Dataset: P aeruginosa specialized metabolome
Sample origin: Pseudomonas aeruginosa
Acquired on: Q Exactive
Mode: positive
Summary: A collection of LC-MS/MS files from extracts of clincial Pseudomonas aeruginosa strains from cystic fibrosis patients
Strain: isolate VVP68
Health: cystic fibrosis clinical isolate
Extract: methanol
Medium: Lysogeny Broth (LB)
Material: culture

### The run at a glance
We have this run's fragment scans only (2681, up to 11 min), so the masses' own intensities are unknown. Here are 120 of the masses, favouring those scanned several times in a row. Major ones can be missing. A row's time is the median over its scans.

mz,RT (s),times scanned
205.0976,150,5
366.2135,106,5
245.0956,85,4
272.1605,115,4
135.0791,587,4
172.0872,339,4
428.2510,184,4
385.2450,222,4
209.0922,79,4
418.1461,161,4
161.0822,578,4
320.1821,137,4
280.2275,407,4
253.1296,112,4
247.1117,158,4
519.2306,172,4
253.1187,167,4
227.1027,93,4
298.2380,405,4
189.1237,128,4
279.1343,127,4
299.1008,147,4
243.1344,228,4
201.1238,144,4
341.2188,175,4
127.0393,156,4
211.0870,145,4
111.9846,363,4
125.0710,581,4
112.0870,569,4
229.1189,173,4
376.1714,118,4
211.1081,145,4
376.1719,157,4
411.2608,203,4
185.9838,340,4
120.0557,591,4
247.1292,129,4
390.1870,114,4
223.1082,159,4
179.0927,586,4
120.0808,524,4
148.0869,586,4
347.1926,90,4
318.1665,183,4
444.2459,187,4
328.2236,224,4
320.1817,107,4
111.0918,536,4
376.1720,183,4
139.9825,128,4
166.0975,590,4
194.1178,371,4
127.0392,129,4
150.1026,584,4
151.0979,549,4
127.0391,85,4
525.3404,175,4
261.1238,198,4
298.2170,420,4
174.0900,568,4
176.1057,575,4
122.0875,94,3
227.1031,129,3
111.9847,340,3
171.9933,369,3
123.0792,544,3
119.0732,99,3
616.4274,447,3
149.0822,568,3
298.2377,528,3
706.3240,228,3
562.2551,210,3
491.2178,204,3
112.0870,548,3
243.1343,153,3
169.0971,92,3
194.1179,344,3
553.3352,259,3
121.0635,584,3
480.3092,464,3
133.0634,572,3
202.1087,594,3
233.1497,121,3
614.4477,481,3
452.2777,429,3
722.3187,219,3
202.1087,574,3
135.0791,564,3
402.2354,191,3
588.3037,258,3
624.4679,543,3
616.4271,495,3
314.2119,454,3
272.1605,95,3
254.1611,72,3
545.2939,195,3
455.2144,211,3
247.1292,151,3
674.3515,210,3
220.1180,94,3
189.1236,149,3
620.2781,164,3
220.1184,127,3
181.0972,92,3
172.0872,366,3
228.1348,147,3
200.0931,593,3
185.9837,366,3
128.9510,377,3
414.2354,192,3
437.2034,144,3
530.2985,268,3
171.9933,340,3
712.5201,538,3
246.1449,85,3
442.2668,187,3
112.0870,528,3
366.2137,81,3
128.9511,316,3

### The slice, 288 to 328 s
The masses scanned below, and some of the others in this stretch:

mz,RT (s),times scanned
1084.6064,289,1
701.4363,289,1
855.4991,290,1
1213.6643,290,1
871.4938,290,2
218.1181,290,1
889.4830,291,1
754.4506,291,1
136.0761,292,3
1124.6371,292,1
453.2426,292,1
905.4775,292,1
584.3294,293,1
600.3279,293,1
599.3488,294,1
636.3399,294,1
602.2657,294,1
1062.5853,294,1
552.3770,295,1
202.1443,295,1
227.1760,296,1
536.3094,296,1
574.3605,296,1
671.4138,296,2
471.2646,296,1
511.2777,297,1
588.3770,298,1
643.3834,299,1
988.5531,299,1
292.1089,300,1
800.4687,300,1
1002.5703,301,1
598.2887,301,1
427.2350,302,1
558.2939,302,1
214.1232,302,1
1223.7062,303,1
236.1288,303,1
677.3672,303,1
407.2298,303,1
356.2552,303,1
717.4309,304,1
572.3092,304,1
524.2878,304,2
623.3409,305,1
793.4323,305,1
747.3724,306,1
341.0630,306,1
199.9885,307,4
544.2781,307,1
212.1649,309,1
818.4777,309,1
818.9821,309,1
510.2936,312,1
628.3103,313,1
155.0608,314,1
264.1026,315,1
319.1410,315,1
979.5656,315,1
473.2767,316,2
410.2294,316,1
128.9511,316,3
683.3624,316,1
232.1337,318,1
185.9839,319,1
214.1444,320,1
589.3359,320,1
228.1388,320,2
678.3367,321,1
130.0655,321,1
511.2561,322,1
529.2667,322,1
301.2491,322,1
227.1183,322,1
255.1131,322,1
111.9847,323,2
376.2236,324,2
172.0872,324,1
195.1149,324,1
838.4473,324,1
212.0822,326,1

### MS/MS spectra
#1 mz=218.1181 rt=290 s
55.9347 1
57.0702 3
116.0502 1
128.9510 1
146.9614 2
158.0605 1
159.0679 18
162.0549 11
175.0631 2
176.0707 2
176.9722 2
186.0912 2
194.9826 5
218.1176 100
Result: Likely formula C13H15NO2 ([M+H]+, ion C13H16NO2+).
Chance of each structure for C13H15NO2 [M+H]+: 2-butyl-1-hydroxyquinolin-4-one, CCCCc1cc(=O)c2ccccc2n1O (0.10) | CC(C)Cc1cc(=O)c2ccccc2n1O (in silico) (0.07) | none of these (0.83)
Peak assignments: m/z 57.0702 C4H9+ | m/z 116.0502 C8H6N+ | m/z 158.0605 C10H8NO+ | m/z 159.0679 C10H9NO+• | m/z 162.0549 C9H8NO2+ | m/z 175.0631 C10H9NO2+• | m/z 176.0707 C10H10NO2+ | m/z 186.0912 C12H12NO+ | m/z 218.1176 C13H16NO2+ (precursor)

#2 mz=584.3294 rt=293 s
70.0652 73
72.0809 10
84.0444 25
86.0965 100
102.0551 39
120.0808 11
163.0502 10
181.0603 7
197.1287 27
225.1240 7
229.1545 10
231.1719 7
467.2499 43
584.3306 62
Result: Fragments with one fitting formula: 120.0808 C8H10N+, 102.0551 C4H8NO2+, 86.0965 C5H12N+, 84.0444 C4H6NO+, 72.0809 C4H10N+, 70.0652 C4H8N+. Often a marker: 86.0965 (leucine or isoleucine immonium), 84.0444 (glutamate or glutamine fragment), 70.0652 (proline immonium); isomers are possible.

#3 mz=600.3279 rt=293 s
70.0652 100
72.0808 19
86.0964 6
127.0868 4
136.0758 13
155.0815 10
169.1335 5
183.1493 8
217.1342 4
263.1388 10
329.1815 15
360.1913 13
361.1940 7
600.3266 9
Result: Fragments with one fitting formula: 155.0815 C7H11N2O2+, 136.0758 C8H10NO+, 86.0964 C5H12N+, 72.0808 C4H10N+, 70.0652 C4H8N+. Often a marker: 70.0652 (proline immonium); isomers are possible.

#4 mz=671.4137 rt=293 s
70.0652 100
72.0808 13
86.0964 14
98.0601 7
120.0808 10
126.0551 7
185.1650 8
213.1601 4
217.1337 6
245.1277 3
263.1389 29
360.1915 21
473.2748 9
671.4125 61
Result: Likely formula C35H54N6O7 ([M+H]+, ion C35H55N6O7+). A better scan would help confirm this.
Peak assignments: m/z 70.0652 C4H8N+ | m/z 72.0808 C4H10N+ | m/z 86.0964 C5H12N+ | m/z 98.0601 C5H8NO+ | m/z 120.0808 C8H10N+ | m/z 126.0551 C6H8NO2+ | m/z 185.1650 C10H21N2O+ | m/z 217.1337 C13H17N2O+ | m/z 263.1389 C14H19N2O3+ | m/z 360.1915 C19H26N3O4+ | m/z 473.2748 C25H37N4O5+ | m/z 671.4125 C35H55N6O7+ (precursor)

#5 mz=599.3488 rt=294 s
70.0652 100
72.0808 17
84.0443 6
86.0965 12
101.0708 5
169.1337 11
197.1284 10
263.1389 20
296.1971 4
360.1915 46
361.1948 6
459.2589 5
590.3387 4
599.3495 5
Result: Fragments with one fitting formula: 169.1337 C9H17N2O+, 86.0965 C5H12N+, 84.0443 C4H6NO+, 72.0808 C4H10N+, 70.0652 C4H8N+. Often a marker: 70.0652 (proline immonium); isomers are possible.

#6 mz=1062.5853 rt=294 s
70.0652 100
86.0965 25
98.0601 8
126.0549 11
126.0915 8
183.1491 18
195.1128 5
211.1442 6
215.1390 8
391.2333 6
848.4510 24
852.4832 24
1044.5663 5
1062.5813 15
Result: Fragments with one fitting formula: 126.0915 C7H12NO+, 126.0549 C6H8NO2+, 98.0601 C5H8NO+, 86.0965 C5H12N+, 70.0652 C4H8N+. Often a marker: 86.0965 (leucine or isoleucine immonium), 70.0652 (proline immonium); isomers are possible.

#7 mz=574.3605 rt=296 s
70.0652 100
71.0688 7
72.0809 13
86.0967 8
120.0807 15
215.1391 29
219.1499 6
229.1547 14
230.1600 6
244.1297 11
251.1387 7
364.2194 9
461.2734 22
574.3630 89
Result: Fragments with one fitting formula: 120.0807 C8H10N+, 86.0967 C5H12N+, 72.0809 C4H10N+, 70.0652 C4H8N+. Often a marker: 120.0807 (phenylalanine immonium), 70.0652 (proline immonium); isomers are possible.

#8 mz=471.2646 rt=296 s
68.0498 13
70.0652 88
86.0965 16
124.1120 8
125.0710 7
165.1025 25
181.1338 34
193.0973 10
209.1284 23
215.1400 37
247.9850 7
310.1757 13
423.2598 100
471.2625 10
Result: Neutral losses: CH4S to 423.2598. Fragments with one fitting formula: 165.1025 C9H13N2O+, 125.0710 C6H9N2O+, 124.1120 C8H14N+, 86.0965 C5H12N+, 70.0652 C4H8N+, 68.0498 C4H6N+. Often a marker: 86.0965 (leucine or isoleucine immonium), 70.0652 (proline immonium); isomers are possible. Tentative formulas, best first: C22H39N4O5S+, score 0.32.

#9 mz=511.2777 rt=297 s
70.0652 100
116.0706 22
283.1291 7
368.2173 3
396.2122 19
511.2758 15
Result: Fragments with one fitting formula: 116.0706 C5H10NO2+, 70.0652 C4H8N+. Often a marker: 70.0652 (proline immonium); isomers are possible. Tentative formulas, best first: C24H39N4O8+, score 0.16.

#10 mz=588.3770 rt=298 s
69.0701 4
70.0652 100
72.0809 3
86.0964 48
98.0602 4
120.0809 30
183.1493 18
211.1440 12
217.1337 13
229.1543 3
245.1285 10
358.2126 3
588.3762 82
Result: [M+H]+ of C31H49N5O6; a weak lead is CCC(C)C(NC(=O)C1CCCN1C(=O)C(N)Cc1ccccc1)C(=O)NC(CC(C)C)C(=O)NC(C(=O)O)C(C)C or something close to it. Likely class: Polypeptides.
Peak assignments: m/z 70.0652 C4H8N+ | m/z 86.0964 C5H12N+ | m/z 120.0809 C8H10N+ | m/z 183.1493 C10H19N2O+ | m/z 211.1440 C11H19N2O2+ | m/z 217.1337 C13H17N2O+ | m/z 245.1285 C14H17N2O2+ | m/z 588.3762 C31H50N5O6+ (precursor)

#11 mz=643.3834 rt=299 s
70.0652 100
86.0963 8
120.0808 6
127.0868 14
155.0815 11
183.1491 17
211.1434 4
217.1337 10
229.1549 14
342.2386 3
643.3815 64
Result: [M+H]+ of C33H50N6O7; a weak lead is CCC(C)C(NC(=O)C1CCCN1C(=O)C(Cc1ccccc1)NC(=O)C1CCCN1C(=O)CN)C(=O)NC(CC(C)C)C(=O)O or something close to it. Likely class: Polypeptides.
Chance of each structure for C33H50N6O7 [M+H]+: CCC(C)C(NC(=O)C1CCCN1C(=O)C(Cc1ccccc1)NC(=O)C1CCCN1C(=O)CN)C(=O)NC(CC(C)C)C(=O)O (0.19) | CCC(C)C(NC(=O)C(NC(=O)C1CCCN1C(=O)C(Cc1ccccc1)NC(=O)C1CCCN1C(=O)CN)C(C)CC)C(=O)O (0.12) | none of these (0.69)
Peak assignments: m/z 70.0652 C4H8N+ | m/z 86.0963 C5H12N+ | m/z 120.0808 C8H10N+ | m/z 127.0868 C6H11N2O+ | m/z 155.0815 C7H11N2O2+ | m/z 183.1491 C10H19N2O+ | m/z 211.1434 C11H19N2O2+ | m/z 217.1337 C13H17N2O+ | m/z 229.1549 C11H21N2O3+ | m/z 643.3815 C33H51N6O7+ (precursor)

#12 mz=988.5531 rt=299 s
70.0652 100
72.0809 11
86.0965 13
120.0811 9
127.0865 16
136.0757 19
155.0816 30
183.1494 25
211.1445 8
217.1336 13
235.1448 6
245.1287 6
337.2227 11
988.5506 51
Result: Ion formula probably C51H74N9O11+.
Peak assignments: m/z 70.0652 C4H8N+ | m/z 72.0809 C4H10N+ | m/z 86.0965 C5H12N+ | m/z 120.0811 C8H10N+ | m/z 127.0865 C6H11N2O+ | m/z 136.0757 C8H10NO+ | m/z 155.0816 C7H11N2O2+ | m/z 183.1494 C10H19N2O+ | m/z 211.1445 C11H19N2O2+ | m/z 217.1336 C13H17N2O+ | m/z 235.1448 C13H19N2O2+ | m/z 245.1287 C14H17N2O2+ | m/z 988.5506 C51H74N9O11+ (precursor)

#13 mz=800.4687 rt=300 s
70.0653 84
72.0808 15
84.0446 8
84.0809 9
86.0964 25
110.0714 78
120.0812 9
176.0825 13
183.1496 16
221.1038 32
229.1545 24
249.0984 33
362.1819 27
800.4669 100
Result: Fragments with one fitting formula: 120.0812 C8H10N+, 110.0714 C5H8N3+, 86.0964 C5H12N+, 84.0809 C5H10N+, 84.0446 C4H6NO+, 72.0808 C4H10N+, 70.0653 C4H8N+. Often a marker: 110.0714 (histidine immonium), 86.0964 (leucine or isoleucine immonium), 70.0653 (proline immonium); isomers are possible.

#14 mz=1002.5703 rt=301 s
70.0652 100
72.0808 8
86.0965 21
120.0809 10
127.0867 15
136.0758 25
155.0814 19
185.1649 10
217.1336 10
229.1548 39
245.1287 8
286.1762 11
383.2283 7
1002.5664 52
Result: Ion formula probably C52H76N9O11+.
Peak assignments: m/z 70.0652 C4H8N+ | m/z 72.0808 C4H10N+ | m/z 86.0965 C5H12N+ | m/z 120.0809 C8H10N+ | m/z 127.0867 C6H11N2O+ | m/z 136.0758 C8H10NO+ | m/z 155.0814 C7H11N2O2+ | m/z 185.1649 C10H21N2O+ | m/z 217.1336 C13H17N2O+ | m/z 229.1548 C11H21N2O3+ | m/z 245.1287 C14H17N2O2+ | m/z 286.1762 C13H24N3O4+ | m/z 1002.5664 C52H76N9O11+ (precursor)

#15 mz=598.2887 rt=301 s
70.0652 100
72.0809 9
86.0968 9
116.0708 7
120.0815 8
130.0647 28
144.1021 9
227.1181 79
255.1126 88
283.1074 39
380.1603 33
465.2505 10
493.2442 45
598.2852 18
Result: Fragments with one fitting formula: 144.1021 C7H14NO2+, 130.0647 C9H8N+, 120.0815 C8H10N+, 116.0708 C5H10NO2+, 86.0968 C5H12N+, 72.0809 C4H10N+, 70.0652 C4H8N+. Often a marker: 130.0647 (indole methylene), 70.0652 (proline immonium); isomers are possible.

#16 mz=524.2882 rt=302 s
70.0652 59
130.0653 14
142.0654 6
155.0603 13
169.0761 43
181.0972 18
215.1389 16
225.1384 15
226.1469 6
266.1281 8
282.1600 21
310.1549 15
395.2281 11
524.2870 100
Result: Fragments with one fitting formula: 142.0654 C10H8N+, 130.0653 C9H8N+, 70.0652 C4H8N+. Often a marker: 130.0653 (indole methylene), 70.0652 (proline immonium); isomers are possible.

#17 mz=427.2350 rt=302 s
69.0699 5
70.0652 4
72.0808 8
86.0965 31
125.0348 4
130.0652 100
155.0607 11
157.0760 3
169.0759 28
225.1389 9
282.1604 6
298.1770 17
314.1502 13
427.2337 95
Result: Ion formula probably C23H31N4O4+.
Peak assignments: m/z 69.0699 C5H9+ | m/z 70.0652 C4H8N+ | m/z 72.0808 C4H10N+ | m/z 86.0965 C5H12N+ | m/z 125.0348 C5H5N2O2+ | m/z 130.0652 C9H8N+ | m/z 155.0607 C10H7N2+ | m/z 169.0759 C11H9N2+ | m/z 225.1389 C15H17N2+ | m/z 282.1604 C17H20N3O+ | m/z 298.1770 C14H24N3O4+ | m/z 314.1502 C17H20N3O3+ | m/z 427.2337 C23H31N4O4+ (precursor)

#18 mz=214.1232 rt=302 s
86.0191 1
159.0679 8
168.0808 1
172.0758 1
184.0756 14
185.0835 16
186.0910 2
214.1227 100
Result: Formula C14H15NO ([M+H]+), rings plus double bonds: 8. No structure assigned.
Peak assignments: m/z 159.0679 C10H9NO+• | m/z 168.0808 C12H10N+ | m/z 172.0758 C11H10NO+ | m/z 184.0756 C12H10NO+ | m/z 185.0835 C12H11NO+• | m/z 186.0910 C12H12NO+ | m/z 214.1227 C14H16NO+ (precursor)

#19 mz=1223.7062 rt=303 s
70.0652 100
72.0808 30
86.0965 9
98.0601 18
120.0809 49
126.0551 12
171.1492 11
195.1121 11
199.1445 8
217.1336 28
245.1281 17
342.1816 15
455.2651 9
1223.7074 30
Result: Ion formula probably C60H95N12O15+.
Peak assignments: m/z 70.0652 C4H8N+ | m/z 72.0808 C4H10N+ | m/z 86.0965 C5H12N+ | m/z 98.0601 C5H8NO+ | m/z 120.0809 C8H10N+ | m/z 126.0551 C6H8NO2+ | m/z 171.1492 C9H19N2O+ | m/z 195.1121 C10H15N2O2+ | m/z 199.1445 C10H19N2O2+ | m/z 217.1336 C13H17N2O+ | m/z 245.1281 C14H17N2O2+ | m/z 342.1816 C19H24N3O3+ | m/z 1223.7074 C60H95N12O15+ (precursor)

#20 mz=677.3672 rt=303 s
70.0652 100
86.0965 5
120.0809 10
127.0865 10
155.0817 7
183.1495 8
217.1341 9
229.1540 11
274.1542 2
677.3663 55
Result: Ion formula C36H49N6O7+; adduct and structure open.
Peak assignments: m/z 70.0652 C4H8N+ | m/z 86.0965 C5H12N+ | m/z 120.0809 C8H10N+ | m/z 127.0865 C6H11N2O+ | m/z 155.0817 C7H11N2O2+ | m/z 183.1495 C10H19N2O+ | m/z 217.1341 C13H17N2O+ | m/z 229.1540 C11H21N2O3+ | m/z 677.3663 C36H49N6O7+ (precursor)

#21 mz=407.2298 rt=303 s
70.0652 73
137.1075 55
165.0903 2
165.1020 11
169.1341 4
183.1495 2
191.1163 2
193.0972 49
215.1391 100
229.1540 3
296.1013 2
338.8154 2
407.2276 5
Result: Likely formula C20H30N4O5 ([M+H]+, ion C20H31N4O5+).
Peak assignments: m/z 70.0652 C4H8N+ | m/z 137.1075 C8H13N2+ | m/z 165.1020 C9H13N2O+ | m/z 193.0972 C10H13N2O2+ | m/z 215.1391 C10H19N2O3+ | m/z 407.2276 C20H31N4O5+ (precursor)

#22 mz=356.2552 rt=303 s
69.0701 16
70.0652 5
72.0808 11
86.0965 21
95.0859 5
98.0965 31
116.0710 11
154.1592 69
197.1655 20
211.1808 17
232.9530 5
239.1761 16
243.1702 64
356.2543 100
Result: Likely formula C18H33N3O4 ([M+H]+, ion C18H34N3O4+).
Peak assignments: m/z 69.0701 C5H9+ | m/z 70.0652 C4H8N+ | m/z 72.0808 C4H10N+ | m/z 86.0965 C5H12N+ | m/z 95.0859 C7H11+ | m/z 98.0965 C6H12N+ | m/z 116.0710 C5H10NO2+ | m/z 154.1592 C10H20N+ | m/z 197.1655 C11H21N2O+ | m/z 211.1808 C12H23N2O+ | m/z 239.1761 C13H23N2O2+ | m/z 243.1702 C12H23N2O3+ | m/z 356.2543 C18H34N3O4+ (precursor)

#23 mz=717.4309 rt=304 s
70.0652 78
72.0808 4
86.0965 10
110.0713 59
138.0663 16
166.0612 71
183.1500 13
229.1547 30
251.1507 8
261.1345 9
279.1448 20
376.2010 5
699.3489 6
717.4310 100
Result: Likely formula C35H56N8O8 ([M+H]+, ion C35H57N8O8+).
Peak assignments: m/z 70.0652 C4H8N+ | m/z 72.0808 C4H10N+ | m/z 86.0965 C5H12N+ | m/z 110.0713 C5H8N3+ | m/z 138.0663 C6H8N3O+ | m/z 166.0612 C7H8N3O2+ | m/z 183.1500 C10H19N2O+ | m/z 229.1547 C11H21N2O3+ | m/z 251.1507 C12H19N4O2+ | m/z 376.2010 C23H26N3O2+ | m/z 717.4310 C35H57N8O8+ (precursor)

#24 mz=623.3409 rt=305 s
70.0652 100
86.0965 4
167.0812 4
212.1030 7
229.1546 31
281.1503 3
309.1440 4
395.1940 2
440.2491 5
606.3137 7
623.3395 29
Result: Likely formula C29H46N6O9 ([M+H]+, ion C29H47N6O9+).
Peak assignments: m/z 70.0652 C4H8N+ | m/z 167.0812 C8H11N2O2+ | m/z 212.1030 C9H14N3O3+ | m/z 229.1546 C11H21N2O3+ | m/z 440.2491 C20H34N5O6+ | m/z 606.3137 C29H44N5O9+ | m/z 623.3395 C29H47N6O9+ (precursor)

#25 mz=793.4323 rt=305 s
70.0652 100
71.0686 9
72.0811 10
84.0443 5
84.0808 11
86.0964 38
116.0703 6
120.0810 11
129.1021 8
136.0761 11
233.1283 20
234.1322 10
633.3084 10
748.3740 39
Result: Neutral losses: C2H7N to 748.3740. Fragments with one fitting formula: 136.0761 C8H10NO+, 129.1021 C6H13N2O+, 120.0810 C8H10N+, 116.0703 C5H10NO2+, 86.0964 C5H12N+, 84.0808 C5H10N+, 84.0443 C4H6NO+, 72.0811 C4H10N+, 70.0652 C4H8N+. Often a marker: 86.0964 (leucine or isoleucine immonium), 70.0652 (proline immonium); isomers are possible.

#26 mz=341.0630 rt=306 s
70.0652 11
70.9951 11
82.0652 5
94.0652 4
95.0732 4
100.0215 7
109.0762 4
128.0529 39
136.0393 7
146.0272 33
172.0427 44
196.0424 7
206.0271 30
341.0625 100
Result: Likely formula C14H16N2O4S2 ([M+H]+, ion C14H17N2O4S2+).
Peak assignments: m/z 70.0652 C4H8N+ | m/z 70.9951 C3H3S+ | m/z 82.0652 C5H8N+ | m/z 94.0652 C6H8N+ | m/z 100.0215 C4H6NS+ | m/z 109.0762 C6H9N2+ | m/z 128.0529 C6H10NS+ | m/z 136.0393 C7H6NO2+ | m/z 146.0272 C5H8NO2S+ | m/z 172.0427 C7H10NO2S+ | m/z 196.0424 C9H10NO2S+ | m/z 206.0271 C10H8NO2S+ | m/z 341.0625 C14H17N2O4S2+ (precursor)

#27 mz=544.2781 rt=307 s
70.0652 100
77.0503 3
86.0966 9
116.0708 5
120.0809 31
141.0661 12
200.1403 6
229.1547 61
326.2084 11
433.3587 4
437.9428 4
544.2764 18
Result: Likely formula C27H37N5O7 ([M+H]+, ion C27H38N5O7+). Likely class: Polypeptides.
Peak assignments: m/z 70.0652 C4H8N+ | m/z 86.0966 C5H12N+ | m/z 116.0708 C5H10NO2+ | m/z 120.0809 C8H10N+ | m/z 141.0661 C6H9N2O2+ | m/z 200.1403 C9H18N3O2+ | m/z 229.1547 C11H21N2O3+ | m/z 326.2084 C16H28N3O4+ | m/z 544.2764 C27H38N5O7+ (precursor)

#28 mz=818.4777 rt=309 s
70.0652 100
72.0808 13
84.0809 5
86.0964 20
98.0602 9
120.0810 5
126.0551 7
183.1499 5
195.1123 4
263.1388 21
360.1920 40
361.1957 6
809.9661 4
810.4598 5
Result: Fragments with one fitting formula: 126.0551 C6H8NO2+, 98.0602 C5H8NO+, 86.0964 C5H12N+, 72.0808 C4H10N+, 70.0652 C4H8N+. Often a marker: 86.0964 (leucine or isoleucine immonium), 70.0652 (proline immonium); isomers are possible.

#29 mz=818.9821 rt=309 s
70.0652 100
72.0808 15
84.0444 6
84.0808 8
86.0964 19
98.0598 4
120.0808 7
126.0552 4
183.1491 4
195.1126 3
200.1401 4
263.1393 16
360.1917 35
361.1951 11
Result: Fragments with one fitting formula: 120.0808 C8H10N+, 86.0964 C5H12N+, 84.0808 C5H10N+, 84.0444 C4H6NO+, 72.0808 C4H10N+, 70.0652 C4H8N+. Often a marker: 86.0964 (leucine or isoleucine immonium), 70.0652 (proline immonium); isomers are possible.

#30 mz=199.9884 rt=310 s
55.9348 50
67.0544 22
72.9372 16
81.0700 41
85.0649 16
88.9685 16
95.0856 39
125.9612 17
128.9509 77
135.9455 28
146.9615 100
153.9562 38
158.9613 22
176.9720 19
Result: Likely inorganic or metal-containing ion.

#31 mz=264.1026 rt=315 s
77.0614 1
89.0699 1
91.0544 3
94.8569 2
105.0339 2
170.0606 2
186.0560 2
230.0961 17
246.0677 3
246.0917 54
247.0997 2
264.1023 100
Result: Ion formula C17H14NO2+; adduct and structure open.
Peak assignments: m/z 91.0544 C7H7+ | m/z 170.0606 C11H8NO+ | m/z 246.0917 C17H12NO+ | m/z 264.1023 C17H14NO2+ (precursor)

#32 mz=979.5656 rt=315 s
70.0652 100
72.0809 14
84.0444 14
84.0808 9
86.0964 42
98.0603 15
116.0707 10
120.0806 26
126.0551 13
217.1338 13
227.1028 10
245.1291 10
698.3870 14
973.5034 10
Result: Ion formula probably C54H75N8O9+.
Peak assignments: m/z 70.0652 C4H8N+ | m/z 72.0809 C4H10N+ | m/z 84.0444 C4H6NO+ | m/z 84.0808 C5H10N+ | m/z 86.0964 C5H12N+ | m/z 98.0603 C5H8NO+ | m/z 116.0707 C5H10NO2+ | m/z 120.0806 C8H10N+ | m/z 126.0551 C6H8NO2+ | m/z 217.1338 C13H17N2O+ | m/z 227.1028 C10H15N2O4+ | m/z 245.1291 C14H17N2O2+

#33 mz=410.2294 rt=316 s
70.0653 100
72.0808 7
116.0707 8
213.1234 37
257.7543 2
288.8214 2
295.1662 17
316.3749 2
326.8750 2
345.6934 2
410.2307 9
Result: Likely formula C20H31N3O6 ([M+H]+, ion C20H32N3O6+). Likely class: Carboxylic acids and derivatives.
Chance of each structure for C20H31N3O6 [M+H]+: CC(C)(C)OC(=O)N1CCCC1C(=O)N1CCCC1C(=O)N1CCCC1C(=O)O (0.10) | CC(C)C(=O)C(=O)NC(C(=O)N1CCCC1C(=O)N1CCCC1C(=O)O)C(C)C (in silico) (0.06) | none of these (0.84)
Peak assignments: m/z 70.0653 C4H8N+ | m/z 72.0808 C4H10N+ | m/z 116.0707 C5H10NO2+ | m/z 213.1234 C10H17N2O3+ | m/z 295.1662 C15H23N2O4+ | m/z 410.2307 C20H32N3O6+ (precursor)

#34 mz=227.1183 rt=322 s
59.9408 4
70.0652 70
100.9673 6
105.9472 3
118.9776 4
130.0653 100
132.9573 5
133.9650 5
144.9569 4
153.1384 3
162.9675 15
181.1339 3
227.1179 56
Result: Ion formula probably C14H15N2O+. Another ion of the same compound would help confirm this.
Peak assignments: m/z 70.0652 C4H8N+ | m/z 130.0653 C9H8N+ | m/z 227.1179 C14H15N2O+ (precursor)

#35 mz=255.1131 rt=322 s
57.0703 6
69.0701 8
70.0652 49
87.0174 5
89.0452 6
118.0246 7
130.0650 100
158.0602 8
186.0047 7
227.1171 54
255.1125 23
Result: Ion formula C15H15N2O2+; adduct and structure open. Likely class: Carboxylic acids and derivatives.
Peak assignments: m/z 57.0703 C4H9+ | m/z 69.0701 C5H9+ | m/z 70.0652 C4H8N+ | m/z 130.0650 C9H8N+ | m/z 158.0602 C10H8NO+ | m/z 227.1171 C14H15N2O+ | m/z 255.1125 C15H15N2O2+ (precursor)

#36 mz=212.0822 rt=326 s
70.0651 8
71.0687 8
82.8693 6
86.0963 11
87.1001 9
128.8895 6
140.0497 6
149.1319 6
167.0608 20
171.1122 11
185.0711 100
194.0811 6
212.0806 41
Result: Ion formula probably C12H10N3O+. The call may need more than this one scan.
Chance of each structure for C12H9N3O [M+H]+: 9H-Pyrido[3,4-b]indole-1-carboxamide, NC(=O)c1nccc2c1[nH]c1ccccc12 (0.18) | 9H-pyrido[3,4-b]indole-3-carboxamide, NC(=O)c1cc2c(cn1)[nH]c1ccccc12 (0.09) | none of these (0.73)
Peak assignments: m/z 140.0497 C10H6N+ | m/z 167.0608 C11H7N2+ | m/z 185.0711 C11H9N2O+ | m/z 212.0806 C12H10N3O+ (precursor)

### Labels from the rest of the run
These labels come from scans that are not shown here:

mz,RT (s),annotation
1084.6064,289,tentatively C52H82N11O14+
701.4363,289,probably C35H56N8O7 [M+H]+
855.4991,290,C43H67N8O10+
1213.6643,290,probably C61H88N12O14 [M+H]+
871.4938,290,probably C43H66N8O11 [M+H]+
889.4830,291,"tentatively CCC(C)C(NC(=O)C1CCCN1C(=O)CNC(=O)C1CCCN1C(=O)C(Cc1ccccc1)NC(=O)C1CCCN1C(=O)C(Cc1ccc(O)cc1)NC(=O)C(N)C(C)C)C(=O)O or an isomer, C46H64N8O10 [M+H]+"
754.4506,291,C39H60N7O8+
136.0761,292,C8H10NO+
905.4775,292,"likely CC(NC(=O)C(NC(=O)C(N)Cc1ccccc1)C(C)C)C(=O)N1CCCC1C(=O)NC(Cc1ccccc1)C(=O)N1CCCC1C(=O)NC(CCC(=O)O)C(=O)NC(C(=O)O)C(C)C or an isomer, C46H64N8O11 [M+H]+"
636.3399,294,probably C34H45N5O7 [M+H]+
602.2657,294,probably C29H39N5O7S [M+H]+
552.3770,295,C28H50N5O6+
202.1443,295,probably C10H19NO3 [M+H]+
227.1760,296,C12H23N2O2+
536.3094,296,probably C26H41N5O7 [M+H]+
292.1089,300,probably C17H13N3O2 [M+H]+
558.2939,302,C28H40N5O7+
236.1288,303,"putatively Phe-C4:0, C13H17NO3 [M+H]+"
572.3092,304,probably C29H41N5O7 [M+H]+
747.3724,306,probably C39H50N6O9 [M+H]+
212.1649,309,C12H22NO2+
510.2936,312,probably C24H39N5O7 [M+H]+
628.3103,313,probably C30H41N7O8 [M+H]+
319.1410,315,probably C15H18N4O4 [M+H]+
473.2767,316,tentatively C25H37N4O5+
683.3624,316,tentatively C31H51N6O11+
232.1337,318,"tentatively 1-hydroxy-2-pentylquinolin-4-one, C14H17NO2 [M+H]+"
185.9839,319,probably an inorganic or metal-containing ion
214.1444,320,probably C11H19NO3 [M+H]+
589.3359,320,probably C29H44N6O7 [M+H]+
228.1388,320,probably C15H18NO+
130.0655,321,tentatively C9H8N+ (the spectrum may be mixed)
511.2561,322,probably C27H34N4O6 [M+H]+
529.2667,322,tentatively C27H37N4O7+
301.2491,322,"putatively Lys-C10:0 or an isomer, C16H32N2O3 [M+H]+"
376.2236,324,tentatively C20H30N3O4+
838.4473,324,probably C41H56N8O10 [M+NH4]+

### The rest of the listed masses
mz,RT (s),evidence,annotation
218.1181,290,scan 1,probably C13H15NO2 [M+H]+
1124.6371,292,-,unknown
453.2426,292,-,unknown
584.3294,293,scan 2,unknown
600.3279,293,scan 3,unknown
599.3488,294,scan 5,unknown
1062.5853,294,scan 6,unknown
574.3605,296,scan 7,unknown
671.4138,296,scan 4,probably C35H54N6O7 [M+H]+
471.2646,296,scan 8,unknown
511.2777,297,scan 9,unknown
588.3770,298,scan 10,"tentatively CCC(C)C(NC(=O)C1CCCN1C(=O)C(N)Cc1ccccc1)C(=O)NC(CC(C)C)C(=O)NC(C(=O)O)C(C)C or an isomer, C31H49N5O6 [M+H]+"
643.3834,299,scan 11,"tentatively CCC(C)C(NC(=O)C1CCCN1C(=O)C(Cc1ccccc1)NC(=O)C1CCCN1C(=O)CN)C(=O)NC(CC(C)C)C(=O)O or an isomer, C33H50N6O7 [M+H]+"
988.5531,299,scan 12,tentatively C51H74N9O11+
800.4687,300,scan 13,unknown
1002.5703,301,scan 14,tentatively C52H76N9O11+
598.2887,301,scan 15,unknown
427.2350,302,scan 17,tentatively C23H31N4O4+
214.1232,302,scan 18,probably C14H15NO [M+H]+
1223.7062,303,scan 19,tentatively C60H95N12O15+
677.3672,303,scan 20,C36H49N6O7+
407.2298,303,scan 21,probably C20H30N4O5 [M+H]+
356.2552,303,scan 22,probably C18H33N3O4 [M+H]+
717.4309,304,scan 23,probably C35H56N8O8 [M+H]+
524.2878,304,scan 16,unknown
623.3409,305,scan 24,probably C29H46N6O9 [M+H]+
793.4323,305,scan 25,unknown
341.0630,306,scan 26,probably C14H16N2O4S2 [M+H]+
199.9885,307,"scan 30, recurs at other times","probably an inorganic or metal-containing ion (perhaps background, or a peak's tail)"
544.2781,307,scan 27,probably C27H37N5O7 [M+H]+
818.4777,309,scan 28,unknown
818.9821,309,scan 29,unknown
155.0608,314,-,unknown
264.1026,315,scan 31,C17H14NO2+
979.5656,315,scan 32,tentatively C54H75N8O9+
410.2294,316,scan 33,probably C20H31N3O6 [M+H]+
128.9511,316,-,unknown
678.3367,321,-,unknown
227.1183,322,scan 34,tentatively C14H15N2O+
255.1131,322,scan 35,C15H15N2O2+
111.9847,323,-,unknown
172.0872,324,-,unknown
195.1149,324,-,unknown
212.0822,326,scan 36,tentatively C12H10N3O+